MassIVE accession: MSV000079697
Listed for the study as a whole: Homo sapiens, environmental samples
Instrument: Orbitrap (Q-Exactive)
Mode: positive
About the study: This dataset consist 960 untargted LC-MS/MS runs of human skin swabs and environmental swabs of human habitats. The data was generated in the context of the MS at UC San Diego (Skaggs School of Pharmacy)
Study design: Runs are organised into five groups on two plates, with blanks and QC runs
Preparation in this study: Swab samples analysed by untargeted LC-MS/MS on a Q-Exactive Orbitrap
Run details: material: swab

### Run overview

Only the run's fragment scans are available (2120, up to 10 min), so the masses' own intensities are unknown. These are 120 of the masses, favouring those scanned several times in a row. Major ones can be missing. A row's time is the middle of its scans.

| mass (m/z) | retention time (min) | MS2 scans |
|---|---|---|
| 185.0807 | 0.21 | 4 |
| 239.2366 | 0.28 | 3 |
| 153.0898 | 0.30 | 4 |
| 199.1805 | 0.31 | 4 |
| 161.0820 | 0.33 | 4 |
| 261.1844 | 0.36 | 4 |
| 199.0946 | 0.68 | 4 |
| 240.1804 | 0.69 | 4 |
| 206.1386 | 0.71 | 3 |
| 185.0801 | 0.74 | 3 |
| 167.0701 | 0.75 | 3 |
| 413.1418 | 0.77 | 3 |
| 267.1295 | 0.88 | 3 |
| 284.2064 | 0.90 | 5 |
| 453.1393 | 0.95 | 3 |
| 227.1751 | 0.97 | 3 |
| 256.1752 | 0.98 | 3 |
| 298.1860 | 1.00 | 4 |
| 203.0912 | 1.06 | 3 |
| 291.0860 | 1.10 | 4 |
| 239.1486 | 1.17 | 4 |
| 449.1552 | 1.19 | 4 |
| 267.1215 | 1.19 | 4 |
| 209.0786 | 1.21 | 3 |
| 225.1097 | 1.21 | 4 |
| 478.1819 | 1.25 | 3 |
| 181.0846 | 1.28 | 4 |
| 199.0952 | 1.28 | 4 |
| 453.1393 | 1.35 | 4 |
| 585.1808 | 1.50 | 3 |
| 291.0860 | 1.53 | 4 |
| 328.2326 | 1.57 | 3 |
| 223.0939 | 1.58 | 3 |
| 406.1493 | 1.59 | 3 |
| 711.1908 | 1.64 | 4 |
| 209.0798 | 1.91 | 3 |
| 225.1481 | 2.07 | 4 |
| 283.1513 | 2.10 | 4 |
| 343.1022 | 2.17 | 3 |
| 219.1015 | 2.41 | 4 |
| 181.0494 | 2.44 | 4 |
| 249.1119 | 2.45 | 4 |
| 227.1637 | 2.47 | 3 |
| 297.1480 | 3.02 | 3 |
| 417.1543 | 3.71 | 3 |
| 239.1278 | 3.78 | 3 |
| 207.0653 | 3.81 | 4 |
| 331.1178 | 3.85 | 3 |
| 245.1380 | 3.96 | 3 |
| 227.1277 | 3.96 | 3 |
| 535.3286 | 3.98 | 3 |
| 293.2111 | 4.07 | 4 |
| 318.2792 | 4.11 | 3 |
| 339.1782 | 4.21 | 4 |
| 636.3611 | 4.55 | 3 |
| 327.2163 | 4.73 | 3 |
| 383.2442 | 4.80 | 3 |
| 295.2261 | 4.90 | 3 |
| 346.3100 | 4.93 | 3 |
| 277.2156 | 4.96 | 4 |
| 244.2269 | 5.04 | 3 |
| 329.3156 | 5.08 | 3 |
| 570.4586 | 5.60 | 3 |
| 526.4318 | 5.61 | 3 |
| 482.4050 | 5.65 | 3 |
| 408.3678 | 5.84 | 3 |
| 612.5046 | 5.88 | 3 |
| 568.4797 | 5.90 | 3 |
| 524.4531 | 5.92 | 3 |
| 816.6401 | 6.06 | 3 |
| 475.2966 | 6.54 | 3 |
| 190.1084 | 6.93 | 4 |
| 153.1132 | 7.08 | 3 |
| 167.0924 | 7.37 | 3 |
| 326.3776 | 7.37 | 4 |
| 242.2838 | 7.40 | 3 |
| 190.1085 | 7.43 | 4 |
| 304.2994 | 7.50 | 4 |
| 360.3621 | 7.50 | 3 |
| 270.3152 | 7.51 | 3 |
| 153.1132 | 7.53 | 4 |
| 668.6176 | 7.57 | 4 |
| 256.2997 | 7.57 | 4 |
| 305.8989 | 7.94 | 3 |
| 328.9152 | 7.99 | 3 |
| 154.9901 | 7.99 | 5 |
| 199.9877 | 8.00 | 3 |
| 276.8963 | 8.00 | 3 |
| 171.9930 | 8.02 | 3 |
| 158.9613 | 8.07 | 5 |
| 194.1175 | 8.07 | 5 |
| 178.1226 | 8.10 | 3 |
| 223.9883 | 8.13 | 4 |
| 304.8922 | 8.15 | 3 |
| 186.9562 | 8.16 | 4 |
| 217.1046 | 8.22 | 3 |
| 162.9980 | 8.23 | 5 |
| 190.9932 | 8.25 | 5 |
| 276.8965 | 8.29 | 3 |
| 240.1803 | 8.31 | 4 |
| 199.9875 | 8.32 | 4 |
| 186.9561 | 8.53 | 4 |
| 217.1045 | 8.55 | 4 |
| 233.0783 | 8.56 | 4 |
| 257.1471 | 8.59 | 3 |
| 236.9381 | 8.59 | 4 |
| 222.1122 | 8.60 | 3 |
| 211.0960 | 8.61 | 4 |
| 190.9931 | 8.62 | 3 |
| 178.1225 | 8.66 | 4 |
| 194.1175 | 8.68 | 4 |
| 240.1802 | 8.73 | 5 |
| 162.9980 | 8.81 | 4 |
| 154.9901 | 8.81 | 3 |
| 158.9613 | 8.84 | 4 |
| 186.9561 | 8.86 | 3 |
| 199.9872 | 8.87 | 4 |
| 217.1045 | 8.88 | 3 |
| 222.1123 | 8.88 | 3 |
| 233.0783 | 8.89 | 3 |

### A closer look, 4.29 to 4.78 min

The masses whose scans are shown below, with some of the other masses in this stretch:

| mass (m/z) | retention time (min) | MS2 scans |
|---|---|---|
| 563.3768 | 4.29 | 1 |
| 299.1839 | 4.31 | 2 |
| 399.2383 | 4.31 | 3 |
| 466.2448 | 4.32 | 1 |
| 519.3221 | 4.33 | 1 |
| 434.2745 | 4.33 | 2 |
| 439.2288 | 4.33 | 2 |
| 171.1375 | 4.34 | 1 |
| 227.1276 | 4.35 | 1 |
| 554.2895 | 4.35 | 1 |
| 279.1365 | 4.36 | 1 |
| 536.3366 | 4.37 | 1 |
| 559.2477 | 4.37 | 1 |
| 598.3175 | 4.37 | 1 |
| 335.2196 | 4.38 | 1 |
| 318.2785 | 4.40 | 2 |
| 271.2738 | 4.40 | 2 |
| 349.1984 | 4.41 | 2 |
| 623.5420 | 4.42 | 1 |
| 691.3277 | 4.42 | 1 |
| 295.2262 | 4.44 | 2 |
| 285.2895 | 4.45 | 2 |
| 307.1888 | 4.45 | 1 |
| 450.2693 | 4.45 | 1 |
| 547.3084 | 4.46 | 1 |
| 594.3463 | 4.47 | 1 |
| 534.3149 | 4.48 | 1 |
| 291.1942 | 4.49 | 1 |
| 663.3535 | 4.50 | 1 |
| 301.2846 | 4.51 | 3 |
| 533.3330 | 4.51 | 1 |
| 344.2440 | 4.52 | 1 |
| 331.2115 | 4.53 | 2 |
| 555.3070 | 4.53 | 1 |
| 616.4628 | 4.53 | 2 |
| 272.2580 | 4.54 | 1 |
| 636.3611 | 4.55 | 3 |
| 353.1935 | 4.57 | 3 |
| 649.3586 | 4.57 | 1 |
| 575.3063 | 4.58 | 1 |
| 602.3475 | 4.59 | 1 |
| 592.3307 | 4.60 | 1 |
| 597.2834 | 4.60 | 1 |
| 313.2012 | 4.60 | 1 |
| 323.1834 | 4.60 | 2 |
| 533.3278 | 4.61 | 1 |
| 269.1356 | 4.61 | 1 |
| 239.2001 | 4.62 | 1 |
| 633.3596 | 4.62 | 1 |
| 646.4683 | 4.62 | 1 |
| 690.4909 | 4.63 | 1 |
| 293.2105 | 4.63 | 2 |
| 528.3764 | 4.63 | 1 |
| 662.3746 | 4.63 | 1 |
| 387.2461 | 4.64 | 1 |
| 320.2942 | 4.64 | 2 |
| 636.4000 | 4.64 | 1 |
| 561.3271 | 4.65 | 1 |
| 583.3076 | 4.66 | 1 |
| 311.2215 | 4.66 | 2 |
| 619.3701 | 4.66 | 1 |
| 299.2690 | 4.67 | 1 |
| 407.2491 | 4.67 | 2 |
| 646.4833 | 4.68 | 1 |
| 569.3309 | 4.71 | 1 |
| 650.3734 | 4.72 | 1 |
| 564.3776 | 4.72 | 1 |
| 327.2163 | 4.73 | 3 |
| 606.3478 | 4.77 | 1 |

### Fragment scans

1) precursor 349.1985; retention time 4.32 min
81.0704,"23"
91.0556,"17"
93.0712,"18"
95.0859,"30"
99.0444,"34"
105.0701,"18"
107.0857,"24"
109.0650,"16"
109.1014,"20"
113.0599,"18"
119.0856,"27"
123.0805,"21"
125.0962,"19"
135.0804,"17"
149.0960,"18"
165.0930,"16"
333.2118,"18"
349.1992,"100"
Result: Tentative composition C18H30NaO5+. This ion alone may not settle the call. Estimated probability 0.80.
Fragment ions: 81.0704 = C6H9+ | 95.0859 = C7H11+ | 99.0444 = C5H7O2+ | 105.0701 = C8H9+ | 107.0857 = C8H11+ | 109.0650 = C7H9O+ | 109.1014 = C8H13+ | 113.0599 = C6H9O2+ | 119.0856 = C9H11+ | 123.0805 = C8H11O+ | 125.0962 = C8H13O+ | 135.0804 = C9H11O+ | 149.0960 = C10H13O+ | 349.1992 = precursor

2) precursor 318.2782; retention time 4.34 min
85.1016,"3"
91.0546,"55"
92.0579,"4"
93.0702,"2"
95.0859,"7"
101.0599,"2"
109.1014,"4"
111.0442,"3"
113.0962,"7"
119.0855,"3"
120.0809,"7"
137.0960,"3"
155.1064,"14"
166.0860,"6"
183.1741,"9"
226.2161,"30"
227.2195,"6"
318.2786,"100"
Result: C21H36NO+; most likely C21H36NO as [M]+. No structure assigned. Estimated probability 0.87.
Candidates for C21H36NO [M]+, with the chance of each: 0.10 CC(=O)CCCCCCCCCC[N+](C)(C)Cc1ccccc1 (in silico) | 0.90 other
Fragment ions: 85.1016 = C6H13+ | 91.0546 = C7H7+ | 93.0702 = C7H9+ | 95.0859 = C7H11+ | 109.1014 = C8H13+ | 113.0962 = C7H13O+ | 119.0855 = C9H11+ | 120.0809 = C8H10N+ | 137.0960 = C9H13O+ | 183.1741 = C12H23O+ | 226.2161 = C14H28NO+ loss of C7H8 | 318.2786 = precursor

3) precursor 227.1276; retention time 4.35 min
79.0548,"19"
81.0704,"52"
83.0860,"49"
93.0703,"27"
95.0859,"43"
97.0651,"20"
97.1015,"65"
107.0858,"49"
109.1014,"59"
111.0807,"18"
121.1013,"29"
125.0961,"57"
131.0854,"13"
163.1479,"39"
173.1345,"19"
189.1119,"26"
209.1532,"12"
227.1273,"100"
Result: C12H19O4+; most likely C12H18O4 as [M+H]+. No structure assigned. Estimated probability 0.80.
Candidates for C12H18O4 [M+H]+, with the chance of each: 0.09 C#CCOC(=O)CCCCCCCC(=O)O (in silico) | 0.07 bis(prop-2-enyl) hexanedioate, C=CCOC(=O)CCCCC(=O)OCC=C | 0.84 other
Fragment ions: 79.0548 = C6H7+ | 81.0704 = C6H9+ | 83.0860 = C6H11+ | 93.0703 = C7H9+ | 95.0859 = C7H11+ | 97.0651 = C6H9O+ | 97.1015 = C7H13+ | 107.0858 = C8H11+ | 109.1014 = C8H13+ | 111.0807 = C7H11O+ | 121.1013 = C9H13+ | 125.0961 = C8H13O+ | 131.0854 = C10H11+ | 189.1119 = C9H17O4+ loss of C3H2 | 227.1273 = precursor

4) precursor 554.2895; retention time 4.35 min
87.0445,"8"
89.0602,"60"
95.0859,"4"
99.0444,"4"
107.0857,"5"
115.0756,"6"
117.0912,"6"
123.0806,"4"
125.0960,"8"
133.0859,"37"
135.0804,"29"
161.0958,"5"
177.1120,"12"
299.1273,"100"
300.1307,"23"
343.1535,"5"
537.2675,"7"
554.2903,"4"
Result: Low-mass fragments fit 135.0804 C9H11O+, 125.0960 C8H13O+, 117.0912 C6H13O2+, 115.0756 C6H11O2+, 107.0857 C8H11+, 89.0602 C4H9O2+, 87.0445 C4H7O2+. Possible markers: 89.0602 (polyethylene glycol unit).

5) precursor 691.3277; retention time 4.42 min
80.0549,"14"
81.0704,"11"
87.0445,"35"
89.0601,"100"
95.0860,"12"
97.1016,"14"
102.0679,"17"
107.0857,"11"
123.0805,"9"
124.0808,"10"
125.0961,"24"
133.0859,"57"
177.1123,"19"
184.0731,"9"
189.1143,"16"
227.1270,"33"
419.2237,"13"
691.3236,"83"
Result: Low-mass fragments fit 125.0961 C8H13O+, 123.0805 C8H11O+, 107.0857 C8H11+, 97.1016 C7H13+, 95.0860 C7H11+, 89.0601 C4H9O2+, 87.0445 C4H7O2+, 81.0704 C6H9+. Possible markers: 89.0601 (polyethylene glycol unit). Ranked ion formulas (unconfirmed): C31H51N2O15+ 0.14.

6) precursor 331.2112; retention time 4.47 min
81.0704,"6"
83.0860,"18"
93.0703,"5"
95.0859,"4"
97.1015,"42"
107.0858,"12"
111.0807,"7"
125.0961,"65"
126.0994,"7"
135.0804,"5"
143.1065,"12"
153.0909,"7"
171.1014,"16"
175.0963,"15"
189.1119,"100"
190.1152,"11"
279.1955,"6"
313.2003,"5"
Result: C17H31O6+; most likely C17H30O6 as [M+H]+. No structure assigned. Estimated probability 0.96.
Candidates for C17H30O6 [M+H]+, with the chance of each: 0.10 O=C(O)CCCCCCCOC(=O)CCCCCCCC(=O)O (in silico) | 0.90 other
Fragment ions: 81.0704 = C6H9+ | 83.0860 = C6H11+ | 93.0703 = C7H9+ | 95.0859 = C7H11+ | 97.1015 = C7H13+ | 107.0858 = C8H11+ | 111.0807 = C7H11O+ | 125.0961 = C8H13O+ | 135.0804 = C9H11O+ | 143.1065 = C8H15O2+ | 153.0909 = C9H13O2+ | 171.1014 = C9H15O3+ | 175.0963 = C8H15O4+ | 189.1119 = C9H17O4+ | 313.2003 = C17H29O5+ loss of H2O

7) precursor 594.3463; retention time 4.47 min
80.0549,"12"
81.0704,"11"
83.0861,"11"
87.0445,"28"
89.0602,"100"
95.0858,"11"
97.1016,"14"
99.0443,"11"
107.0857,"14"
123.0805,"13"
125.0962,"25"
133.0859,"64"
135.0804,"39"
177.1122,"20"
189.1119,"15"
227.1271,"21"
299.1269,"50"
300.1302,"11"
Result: Low-mass fragments fit 135.0804 C9H11O+, 125.0962 C8H13O+, 123.0805 C8H11O+, 107.0857 C8H11+, 99.0443 C5H7O2+, 97.1016 C7H13+, 95.0858 C7H11+, 89.0602 C4H9O2+, 87.0445 C4H7O2+, 83.0861 C6H11+, 81.0704 C6H9+. Possible markers: 89.0602 (polyethylene glycol unit). Ranked ion formulas (unconfirmed): C28H52NO12+ 0.34.

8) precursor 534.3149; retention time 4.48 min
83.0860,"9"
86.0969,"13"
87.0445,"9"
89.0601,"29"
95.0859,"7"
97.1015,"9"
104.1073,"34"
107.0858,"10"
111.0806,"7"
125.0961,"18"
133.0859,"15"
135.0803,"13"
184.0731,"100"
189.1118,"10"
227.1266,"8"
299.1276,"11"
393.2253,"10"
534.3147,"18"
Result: Low-mass fragments fit 135.0803 C9H11O+, 125.0961 C8H13O+, 111.0806 C7H11O+, 107.0858 C8H11+, 104.1073 C5H14NO+, 97.1015 C7H13+, 95.0859 C7H11+, 89.0601 C4H9O2+, 87.0445 C4H7O2+, 86.0969 C5H12N+, 83.0860 C6H11+. Possible markers: 104.1073 (choline), 89.0601 (polyethylene glycol unit).

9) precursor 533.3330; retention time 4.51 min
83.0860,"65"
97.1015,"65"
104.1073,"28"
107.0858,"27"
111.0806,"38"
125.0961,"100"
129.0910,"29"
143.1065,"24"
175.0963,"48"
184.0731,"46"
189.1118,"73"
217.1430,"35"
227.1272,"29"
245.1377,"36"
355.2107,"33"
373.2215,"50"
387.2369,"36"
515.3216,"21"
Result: Low-mass fragments fit 129.0910 C7H13O2+, 125.0961 C8H13O+, 111.0806 C7H11O+, 107.0858 C8H11+, 104.1073 C5H14NO+, 97.1015 C7H13+, 83.0860 C6H11+. Possible markers: 104.1073 (choline). Ranked ion formulas (unconfirmed): C28H45N4O6+ 0.16.

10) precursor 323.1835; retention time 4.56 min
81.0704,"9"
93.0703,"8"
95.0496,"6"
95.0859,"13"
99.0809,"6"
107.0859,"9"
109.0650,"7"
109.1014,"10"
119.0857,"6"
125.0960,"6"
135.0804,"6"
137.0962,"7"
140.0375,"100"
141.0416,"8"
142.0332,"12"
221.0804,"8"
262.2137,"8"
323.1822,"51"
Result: C16H28NaO5+; most likely C16H28O5 as [M+Na]+. No structure assigned. Some main peaks are unassigned, so the spectrum may be mixed.

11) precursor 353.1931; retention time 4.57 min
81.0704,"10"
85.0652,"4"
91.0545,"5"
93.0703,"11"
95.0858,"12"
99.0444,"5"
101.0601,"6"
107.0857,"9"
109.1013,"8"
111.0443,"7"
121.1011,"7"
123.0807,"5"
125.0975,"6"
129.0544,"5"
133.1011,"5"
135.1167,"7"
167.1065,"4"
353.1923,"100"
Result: Comes out with scan 6, and the two masses fit one molecule, C17H30O6, as [M+H]+ there and [M+Na]+ here. That would make the ion C17H30NaO6+.
Fragment ions: 81.0704 = C6H9+ | 85.0652 = C5H9O+ | 91.0545 = C7H7+ | 93.0703 = C7H9+ | 95.0858 = C7H11+ | 99.0444 = C5H7O2+ | 101.0601 = C5H9O2+ | 107.0857 = C8H11+ | 109.1013 = C8H13+ | 111.0443 = C6H7O2+ | 121.1011 = C9H13+ | 123.0807 = C8H11O+ | 129.0544 = C6H9O3+ | 135.1167 = C10H15+ | 167.1065 = C10H15O2+ | 353.1923 = precursor

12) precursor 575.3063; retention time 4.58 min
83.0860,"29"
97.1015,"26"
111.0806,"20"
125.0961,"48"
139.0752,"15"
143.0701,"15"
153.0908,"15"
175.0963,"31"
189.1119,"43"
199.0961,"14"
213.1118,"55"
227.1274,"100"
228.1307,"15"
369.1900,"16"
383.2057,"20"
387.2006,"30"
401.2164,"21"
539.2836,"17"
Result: Tentative composition C28H47O12+.
Fragment ions: 83.0860 = C6H11+ | 97.1015 = C7H13+ | 111.0806 = C7H11O+ | 125.0961 = C8H13O+ | 139.0752 = C8H11O2+ | 143.0701 = C7H11O3+ | 153.0908 = C9H13O2+ | 175.0963 = C8H15O4+ | 189.1119 = C9H17O4+ | 199.0961 = C10H15O4+ | 213.1118 = C11H17O4+ | 227.1274 = C12H19O4+ | 369.1900 = C19H29O7+ | 383.2057 = C20H31O7+ | 387.2006 = C19H31O8+ | 401.2164 = C20H33O8+ | 539.2836 = C28H43O10+ loss of 2 H2O

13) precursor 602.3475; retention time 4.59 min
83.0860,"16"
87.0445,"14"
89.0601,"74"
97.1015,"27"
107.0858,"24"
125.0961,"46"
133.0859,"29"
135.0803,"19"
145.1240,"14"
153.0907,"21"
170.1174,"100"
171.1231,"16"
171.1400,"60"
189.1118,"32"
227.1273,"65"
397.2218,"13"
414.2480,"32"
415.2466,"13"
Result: Low-mass fragments fit 135.0803 C9H11O+, 125.0961 C8H13O+, 107.0858 C8H11+, 97.1015 C7H13+, 89.0601 C4H9O2+, 87.0445 C4H7O2+, 83.0860 C6H11+. Possible markers: 89.0601 (polyethylene glycol unit).

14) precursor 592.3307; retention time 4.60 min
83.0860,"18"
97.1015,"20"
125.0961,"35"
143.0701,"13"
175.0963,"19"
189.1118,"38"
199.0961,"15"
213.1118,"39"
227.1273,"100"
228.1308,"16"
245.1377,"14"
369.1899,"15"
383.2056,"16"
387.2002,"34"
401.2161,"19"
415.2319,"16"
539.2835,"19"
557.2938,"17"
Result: Tentative composition C28H50NO12+.
Fragment ions: 83.0860 = C6H11+ | 97.1015 = C7H13+ | 125.0961 = C8H13O+ | 143.0701 = C7H11O3+ | 175.0963 = C8H15O4+ | 189.1118 = C9H17O4+ | 199.0961 = C10H15O4+ | 213.1118 = C11H17O4+ | 227.1273 = C12H19O4+ | 245.1377 = C12H21O5+ | 369.1899 = C19H29O7+ | 383.2056 = C20H31O7+ | 387.2002 = C19H31O8+ | 401.2161 = C20H33O8+ | 415.2319 = C21H35O8+ | 539.2835 = C28H43O10+ loss of 2 H2O + NH3 | 557.2938 = C28H45O11+ loss of H2O + NH3

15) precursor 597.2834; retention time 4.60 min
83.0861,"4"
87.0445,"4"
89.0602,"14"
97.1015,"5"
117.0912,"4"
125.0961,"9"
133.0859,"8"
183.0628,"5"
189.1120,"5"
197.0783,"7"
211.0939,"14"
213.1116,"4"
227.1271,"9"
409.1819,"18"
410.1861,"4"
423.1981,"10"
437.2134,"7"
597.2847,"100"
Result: Low-mass fragments fit 125.0961 C8H13O+, 117.0912 C6H13O2+, 97.1015 C7H13+, 89.0602 C4H9O2+, 87.0445 C4H7O2+, 83.0861 C6H11+. Possible markers: 89.0602 (polyethylene glycol unit).

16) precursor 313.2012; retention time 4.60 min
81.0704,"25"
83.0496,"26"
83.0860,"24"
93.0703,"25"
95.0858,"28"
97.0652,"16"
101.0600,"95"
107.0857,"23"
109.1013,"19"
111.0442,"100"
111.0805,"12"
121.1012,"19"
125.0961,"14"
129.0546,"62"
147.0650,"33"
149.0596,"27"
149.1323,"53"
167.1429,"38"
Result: Comes out with scan 6, and the two masses fit one molecule, C17H30O6, as [M+H]+ there and [M+H-H2O]+ here. So this ion is probably C17H29O5+.
Fragment ions: 81.0704 = C6H9+ | 83.0496 = C5H7O+ | 83.0860 = C6H11+ | 93.0703 = C7H9+ | 95.0858 = C7H11+ | 97.0652 = C6H9O+ | 101.0600 = C5H9O2+ | 107.0857 = C8H11+ | 109.1013 = C8H13+ | 111.0442 = C6H7O2+ | 111.0805 = C7H11O+ | 121.1012 = C9H13+ | 125.0961 = C8H13O+ | 129.0546 = C6H9O3+ | 147.0650 = C6H11O4+ | 149.0596 = C9H9O2+ | 149.1323 = C11H17+ | 167.1429 = C11H19O+

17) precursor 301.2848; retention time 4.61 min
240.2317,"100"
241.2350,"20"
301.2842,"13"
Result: Likely lauramidopropyl dimethylamine oxide, CCCCCCCCCCCC(=O)NCCC[N+](C)(C)[O-] or a close isomer (C17H36N2O2, [M+H]+). Estimated probability 0.76. Class: Fatty Acyls.
Fragment ions: 240.2317 = C15H30NO+ loss of C2H7NO | 301.2842 = precursor

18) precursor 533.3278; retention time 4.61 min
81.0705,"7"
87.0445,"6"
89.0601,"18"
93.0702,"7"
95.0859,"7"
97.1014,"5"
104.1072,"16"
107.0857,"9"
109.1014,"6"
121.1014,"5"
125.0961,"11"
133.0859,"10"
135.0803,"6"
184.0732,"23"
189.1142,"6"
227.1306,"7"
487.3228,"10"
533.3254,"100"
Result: Precursor loses CH2O2 to 487.3228. Low-mass fragments fit 135.0803 C9H11O+, 125.0961 C8H13O+, 121.1014 C9H13+, 109.1014 C8H13+, 107.0857 C8H11+, 104.1072 C5H14NO+, 97.1014 C7H13+, 95.0859 C7H11+, 93.0702 C7H9+, 89.0601 C4H9O2+, 87.0445 C4H7O2+, 81.0705 C6H9+. Possible markers: 104.1072 (choline), 89.0601 (polyethylene glycol unit).

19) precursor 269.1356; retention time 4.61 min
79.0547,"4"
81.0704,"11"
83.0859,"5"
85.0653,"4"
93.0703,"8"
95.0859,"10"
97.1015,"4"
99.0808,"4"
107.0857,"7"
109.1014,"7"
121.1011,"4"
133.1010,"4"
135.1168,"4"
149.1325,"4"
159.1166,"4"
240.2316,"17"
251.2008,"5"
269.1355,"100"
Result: Tentative composition C12H22NaO5+. Estimated probability 0.56.
Fragment ions: 79.0547 = C6H7+ | 81.0704 = C6H9+ | 83.0859 = C6H11+ | 85.0653 = C5H9O+ | 93.0703 = C7H9+ | 95.0859 = C7H11+ | 97.1015 = C7H13+ | 99.0808 = C6H11O+ | 107.0857 = C8H11+ | 109.1014 = C8H13+ | 121.1011 = C9H13+ | 135.1168 = C10H15+ | 149.1325 = C11H17+ | 269.1355 = precursor

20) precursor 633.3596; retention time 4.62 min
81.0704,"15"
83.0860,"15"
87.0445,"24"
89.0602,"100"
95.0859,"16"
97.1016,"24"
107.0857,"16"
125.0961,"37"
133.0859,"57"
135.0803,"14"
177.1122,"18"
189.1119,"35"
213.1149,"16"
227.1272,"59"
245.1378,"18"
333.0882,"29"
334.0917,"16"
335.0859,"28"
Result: Tentative composition C30H53N2O12+. This ion alone may not settle the call. Estimated probability 0.88.
Fragment ions: 81.0704 = C6H9+ | 83.0860 = C6H11+ | 87.0445 = C4H7O2+ | 89.0602 = C4H9O2+ | 95.0859 = C7H11+ | 97.1016 = C7H13+ | 107.0857 = C8H11+ | 125.0961 = C8H13O+ | 135.0803 = C9H11O+ | 177.1122 = C8H17O4+ | 189.1119 = C9H17O4+ | 213.1149 = C14H15NO+• | 227.1272 = C12H19O4+ | 245.1378 = C12H21O5+ | 333.0882 = C19H13N2O4+ | 334.0917 = C16H16NO7+

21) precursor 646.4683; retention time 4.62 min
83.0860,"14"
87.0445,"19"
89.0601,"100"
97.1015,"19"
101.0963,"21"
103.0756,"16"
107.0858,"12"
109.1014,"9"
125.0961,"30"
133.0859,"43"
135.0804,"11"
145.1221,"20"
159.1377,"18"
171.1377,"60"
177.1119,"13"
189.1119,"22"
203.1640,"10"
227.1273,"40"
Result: Low-mass fragments fit 135.0804 C9H11O+, 125.0961 C8H13O+, 109.1014 C8H13+, 107.0858 C8H11+, 103.0756 C5H11O2+, 101.0963 C6H13O+, 97.1015 C7H13+, 89.0601 C4H9O2+, 87.0445 C4H7O2+, 83.0860 C6H11+. Possible markers: 89.0601 (polyethylene glycol unit).

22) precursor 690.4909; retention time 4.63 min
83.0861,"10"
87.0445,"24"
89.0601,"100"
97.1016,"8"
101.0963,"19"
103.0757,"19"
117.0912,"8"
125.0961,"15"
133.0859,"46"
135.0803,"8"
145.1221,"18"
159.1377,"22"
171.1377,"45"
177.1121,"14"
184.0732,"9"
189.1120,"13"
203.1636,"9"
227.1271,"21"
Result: Low-mass fragments fit 135.0803 C9H11O+, 125.0961 C8H13O+, 117.0912 C6H13O2+, 103.0757 C5H11O2+, 101.0963 C6H13O+, 97.1016 C7H13+, 89.0601 C4H9O2+, 87.0445 C4H7O2+, 83.0861 C6H11+. Possible markers: 89.0601 (polyethylene glycol unit). Ranked ion formulas (unconfirmed): C40H68NO8+ 0.26.

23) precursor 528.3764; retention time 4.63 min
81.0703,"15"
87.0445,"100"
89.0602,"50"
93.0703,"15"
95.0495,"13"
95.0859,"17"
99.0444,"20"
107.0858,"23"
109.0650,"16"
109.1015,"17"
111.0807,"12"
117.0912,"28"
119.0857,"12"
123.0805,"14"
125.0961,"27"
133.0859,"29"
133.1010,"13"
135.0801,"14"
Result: Low-mass fragments fit 125.0961 C8H13O+, 123.0805 C8H11O+, 119.0857 C9H11+, 117.0912 C6H13O2+, 111.0807 C7H11O+, 109.1015 C8H13+, 109.0650 C7H9O+, 107.0858 C8H11+, 99.0444 C5H7O2+, 95.0859 C7H11+, 95.0495 C6H7O+, 93.0703 C7H9+, 89.0602 C4H9O2+, 87.0445 C4H7O2+, 81.0703 C6H9+. Possible markers: 89.0602 (polyethylene glycol unit).

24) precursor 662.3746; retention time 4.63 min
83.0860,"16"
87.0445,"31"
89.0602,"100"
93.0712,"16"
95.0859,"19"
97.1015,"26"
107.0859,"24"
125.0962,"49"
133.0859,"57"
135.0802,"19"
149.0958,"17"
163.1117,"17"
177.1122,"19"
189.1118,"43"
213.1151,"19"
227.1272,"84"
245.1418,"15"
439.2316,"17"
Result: Tentative composition C32H56NO13+. This scan alone may not settle the call. Estimated probability 0.68.
Fragment ions: 83.0860 = C6H11+ | 87.0445 = C4H7O2+ | 89.0602 = C4H9O2+ | 95.0859 = C7H11+ | 97.1015 = C7H13+ | 107.0859 = C8H11+ | 125.0962 = C8H13O+ | 135.0802 = C9H11O+ | 149.0958 = C10H13O+ | 163.1117 = C11H15O+ | 177.1122 = C8H17O4+ | 189.1118 = C9H17O4+ | 213.1151 = C14H15NO+• | 227.1272 = C12H19O4+ | 245.1418 = C15H19NO2+• | 439.2316 = C23H35O8+

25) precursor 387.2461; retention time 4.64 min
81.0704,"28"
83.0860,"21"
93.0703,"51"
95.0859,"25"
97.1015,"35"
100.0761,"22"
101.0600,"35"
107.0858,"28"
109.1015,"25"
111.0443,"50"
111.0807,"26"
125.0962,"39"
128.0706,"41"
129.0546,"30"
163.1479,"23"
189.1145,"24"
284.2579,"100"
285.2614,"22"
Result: Low-mass fragments fit 163.1479 C12H19+, 129.0546 C6H9O3+, 128.0706 C6H10NO2+, 125.0962 C8H13O+, 111.0807 C7H11O+, 111.0443 C6H7O2+, 109.1015 C8H13+, 107.0858 C8H11+, 101.0600 C5H9O2+, 100.0761 C5H10NO+, 97.1015 C7H13+, 95.0859 C7H11+, 93.0703 C7H9+, 83.0860 C6H11+, 81.0704 C6H9+.

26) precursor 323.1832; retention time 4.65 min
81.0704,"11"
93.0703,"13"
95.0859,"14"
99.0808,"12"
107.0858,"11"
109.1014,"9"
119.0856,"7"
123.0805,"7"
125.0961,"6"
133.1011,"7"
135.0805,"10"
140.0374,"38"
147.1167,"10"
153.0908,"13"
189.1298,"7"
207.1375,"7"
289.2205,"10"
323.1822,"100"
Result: Low-mass fragments fit 147.1167 C11H15+, 125.0961 C8H13O+, 123.0805 C8H11O+, 119.0856 C9H11+, 109.1014 C8H13+, 107.0858 C8H11+, 99.0808 C6H11O+, 95.0859 C7H11+, 93.0703 C7H9+, 81.0704 C6H9+.

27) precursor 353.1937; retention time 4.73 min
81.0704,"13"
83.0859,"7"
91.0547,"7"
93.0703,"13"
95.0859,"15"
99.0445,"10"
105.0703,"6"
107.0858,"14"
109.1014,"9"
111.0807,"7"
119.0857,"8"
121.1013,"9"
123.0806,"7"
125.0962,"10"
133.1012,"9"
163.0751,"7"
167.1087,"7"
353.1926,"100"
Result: This mass peaks at the same time as that of scan 6, and together they fit one molecule, C17H30O6, as [M+H]+ there and [M+Na]+ here. Without that clue: Low-mass fragments fit 125.0962 C8H13O+, 123.0806 C8H11O+, 121.1013 C9H13+, 119.0857 C9H11+, 111.0807 C7H11O+, 109.1014 C8H13+, 107.0858 C8H11+, 105.0703 C8H9+, 99.0445 C5H7O2+, 95.0859 C7H11+, 93.0703 C7H9+, 91.0547 C7H7+, 83.0859 C6H11+, 81.0704 C6H9+. Possible markers: 91.0547 (benzyl or tropylium).

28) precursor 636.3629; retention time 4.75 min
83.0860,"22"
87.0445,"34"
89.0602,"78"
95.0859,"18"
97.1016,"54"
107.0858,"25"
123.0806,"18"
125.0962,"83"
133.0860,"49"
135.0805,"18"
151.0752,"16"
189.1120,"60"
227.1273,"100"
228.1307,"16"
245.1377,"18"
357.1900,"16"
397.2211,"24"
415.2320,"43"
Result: Low-mass fragments fit 135.0805 C9H11O+, 125.0962 C8H13O+, 123.0806 C8H11O+, 107.0858 C8H11+, 97.1016 C7H13+, 95.0859 C7H11+, 89.0602 C4H9O2+, 87.0445 C4H7O2+, 83.0860 C6H11+. Possible markers: 89.0602 (polyethylene glycol unit).

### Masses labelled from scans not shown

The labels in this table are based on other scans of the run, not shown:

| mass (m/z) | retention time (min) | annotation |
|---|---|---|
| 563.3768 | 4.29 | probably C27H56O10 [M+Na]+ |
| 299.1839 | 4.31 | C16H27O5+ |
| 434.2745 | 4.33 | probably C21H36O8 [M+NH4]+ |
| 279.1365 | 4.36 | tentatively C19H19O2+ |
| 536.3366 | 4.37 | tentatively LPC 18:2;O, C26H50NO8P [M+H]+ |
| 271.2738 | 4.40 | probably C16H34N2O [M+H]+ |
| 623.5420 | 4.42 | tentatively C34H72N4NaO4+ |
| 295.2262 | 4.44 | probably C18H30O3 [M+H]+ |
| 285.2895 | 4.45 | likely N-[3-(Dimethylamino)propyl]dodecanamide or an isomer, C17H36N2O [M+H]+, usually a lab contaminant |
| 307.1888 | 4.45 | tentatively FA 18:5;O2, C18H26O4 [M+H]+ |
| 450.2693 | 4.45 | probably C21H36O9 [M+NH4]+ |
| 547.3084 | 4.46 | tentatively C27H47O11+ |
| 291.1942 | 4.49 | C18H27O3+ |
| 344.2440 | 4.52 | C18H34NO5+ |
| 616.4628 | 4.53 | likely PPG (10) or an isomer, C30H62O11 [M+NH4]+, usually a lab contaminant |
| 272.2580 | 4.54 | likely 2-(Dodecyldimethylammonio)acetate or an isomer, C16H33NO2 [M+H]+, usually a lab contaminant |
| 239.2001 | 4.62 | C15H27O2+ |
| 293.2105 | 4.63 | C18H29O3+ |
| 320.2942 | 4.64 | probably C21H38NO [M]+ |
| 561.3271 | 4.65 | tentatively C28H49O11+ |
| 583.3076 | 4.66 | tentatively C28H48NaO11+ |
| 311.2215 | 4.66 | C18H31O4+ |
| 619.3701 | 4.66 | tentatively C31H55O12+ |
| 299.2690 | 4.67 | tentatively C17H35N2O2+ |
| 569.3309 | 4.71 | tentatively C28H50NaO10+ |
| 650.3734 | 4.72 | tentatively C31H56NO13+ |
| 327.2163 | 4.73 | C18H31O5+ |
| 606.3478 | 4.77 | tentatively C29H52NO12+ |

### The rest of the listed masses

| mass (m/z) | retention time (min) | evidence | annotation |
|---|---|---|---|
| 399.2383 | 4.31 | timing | probably [M+H-H2O]+ of the molecule that gives 434.2745 (C21H36O8) |
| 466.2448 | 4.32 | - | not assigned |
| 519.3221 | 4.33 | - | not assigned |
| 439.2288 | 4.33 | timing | probably [M+Na]+ of the molecule that gives 434.2745 (C21H36O8) |
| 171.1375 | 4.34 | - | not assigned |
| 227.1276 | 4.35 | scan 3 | probably C12H18O4 [M+H]+ |
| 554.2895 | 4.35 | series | likely a PEG-type polymer or detergent, one of a series with steps of C2H4O |
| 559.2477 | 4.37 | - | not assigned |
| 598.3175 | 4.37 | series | likely a PEG-type polymer or detergent, one of a series with steps of C2H4O |
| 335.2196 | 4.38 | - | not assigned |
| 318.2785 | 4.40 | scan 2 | probably C21H36NO [M]+ |
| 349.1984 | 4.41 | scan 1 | tentatively C18H30NaO5+ |
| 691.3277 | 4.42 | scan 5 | not assigned |
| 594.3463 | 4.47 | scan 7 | not assigned |
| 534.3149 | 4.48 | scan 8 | not assigned |
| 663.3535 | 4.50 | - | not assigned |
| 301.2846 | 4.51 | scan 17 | likely lauramidopropyl dimethylamine oxide or an isomer, C17H36N2O2 [M+H]+, usually a lab contaminant |
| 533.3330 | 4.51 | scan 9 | not assigned |
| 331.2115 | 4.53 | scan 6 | probably C17H30O6 [M+H]+ |
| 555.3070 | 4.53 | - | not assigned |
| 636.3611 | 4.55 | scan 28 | not assigned |
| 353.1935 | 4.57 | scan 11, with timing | probably [M+Na]+ of the molecule that gives 331.2115 (C17H30O6) |
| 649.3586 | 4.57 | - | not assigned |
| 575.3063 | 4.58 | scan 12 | tentatively C28H47O12+ |
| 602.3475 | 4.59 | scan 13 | not assigned |
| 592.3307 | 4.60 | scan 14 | tentatively C28H50NO12+ |
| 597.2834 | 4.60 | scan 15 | not assigned |
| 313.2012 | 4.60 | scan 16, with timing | probably [M+H-H2O]+ of the molecule that gives 331.2115 (C17H30O6) |
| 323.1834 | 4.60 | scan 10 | probably C16H28O5 [M+Na]+ (the spectrum may be mixed) |
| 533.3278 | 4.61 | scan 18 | not assigned |
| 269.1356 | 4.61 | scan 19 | tentatively C12H22NaO5+ |
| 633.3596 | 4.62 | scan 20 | tentatively C30H53N2O12+ |
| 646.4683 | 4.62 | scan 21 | not assigned |
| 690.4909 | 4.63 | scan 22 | not assigned |
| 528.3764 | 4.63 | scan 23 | not assigned |
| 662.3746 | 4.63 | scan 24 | tentatively C32H56NO13+ |
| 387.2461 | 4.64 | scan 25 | not assigned |
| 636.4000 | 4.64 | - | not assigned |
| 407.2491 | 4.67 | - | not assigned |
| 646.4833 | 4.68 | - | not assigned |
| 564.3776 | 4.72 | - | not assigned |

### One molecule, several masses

- At 4.33 min, 3 masses probably come from one molecule, C21H36O8: 434.2745 [M+NH4]+, 439.2288 [M+Na]+ and 399.2383 [M+H-H2O]+.
- At 4.53 min, 3 masses probably come from one molecule, C17H30O6: 331.2115 [M+H]+, 353.1935 [M+Na]+ and 313.2012 [M+H-H2O]+.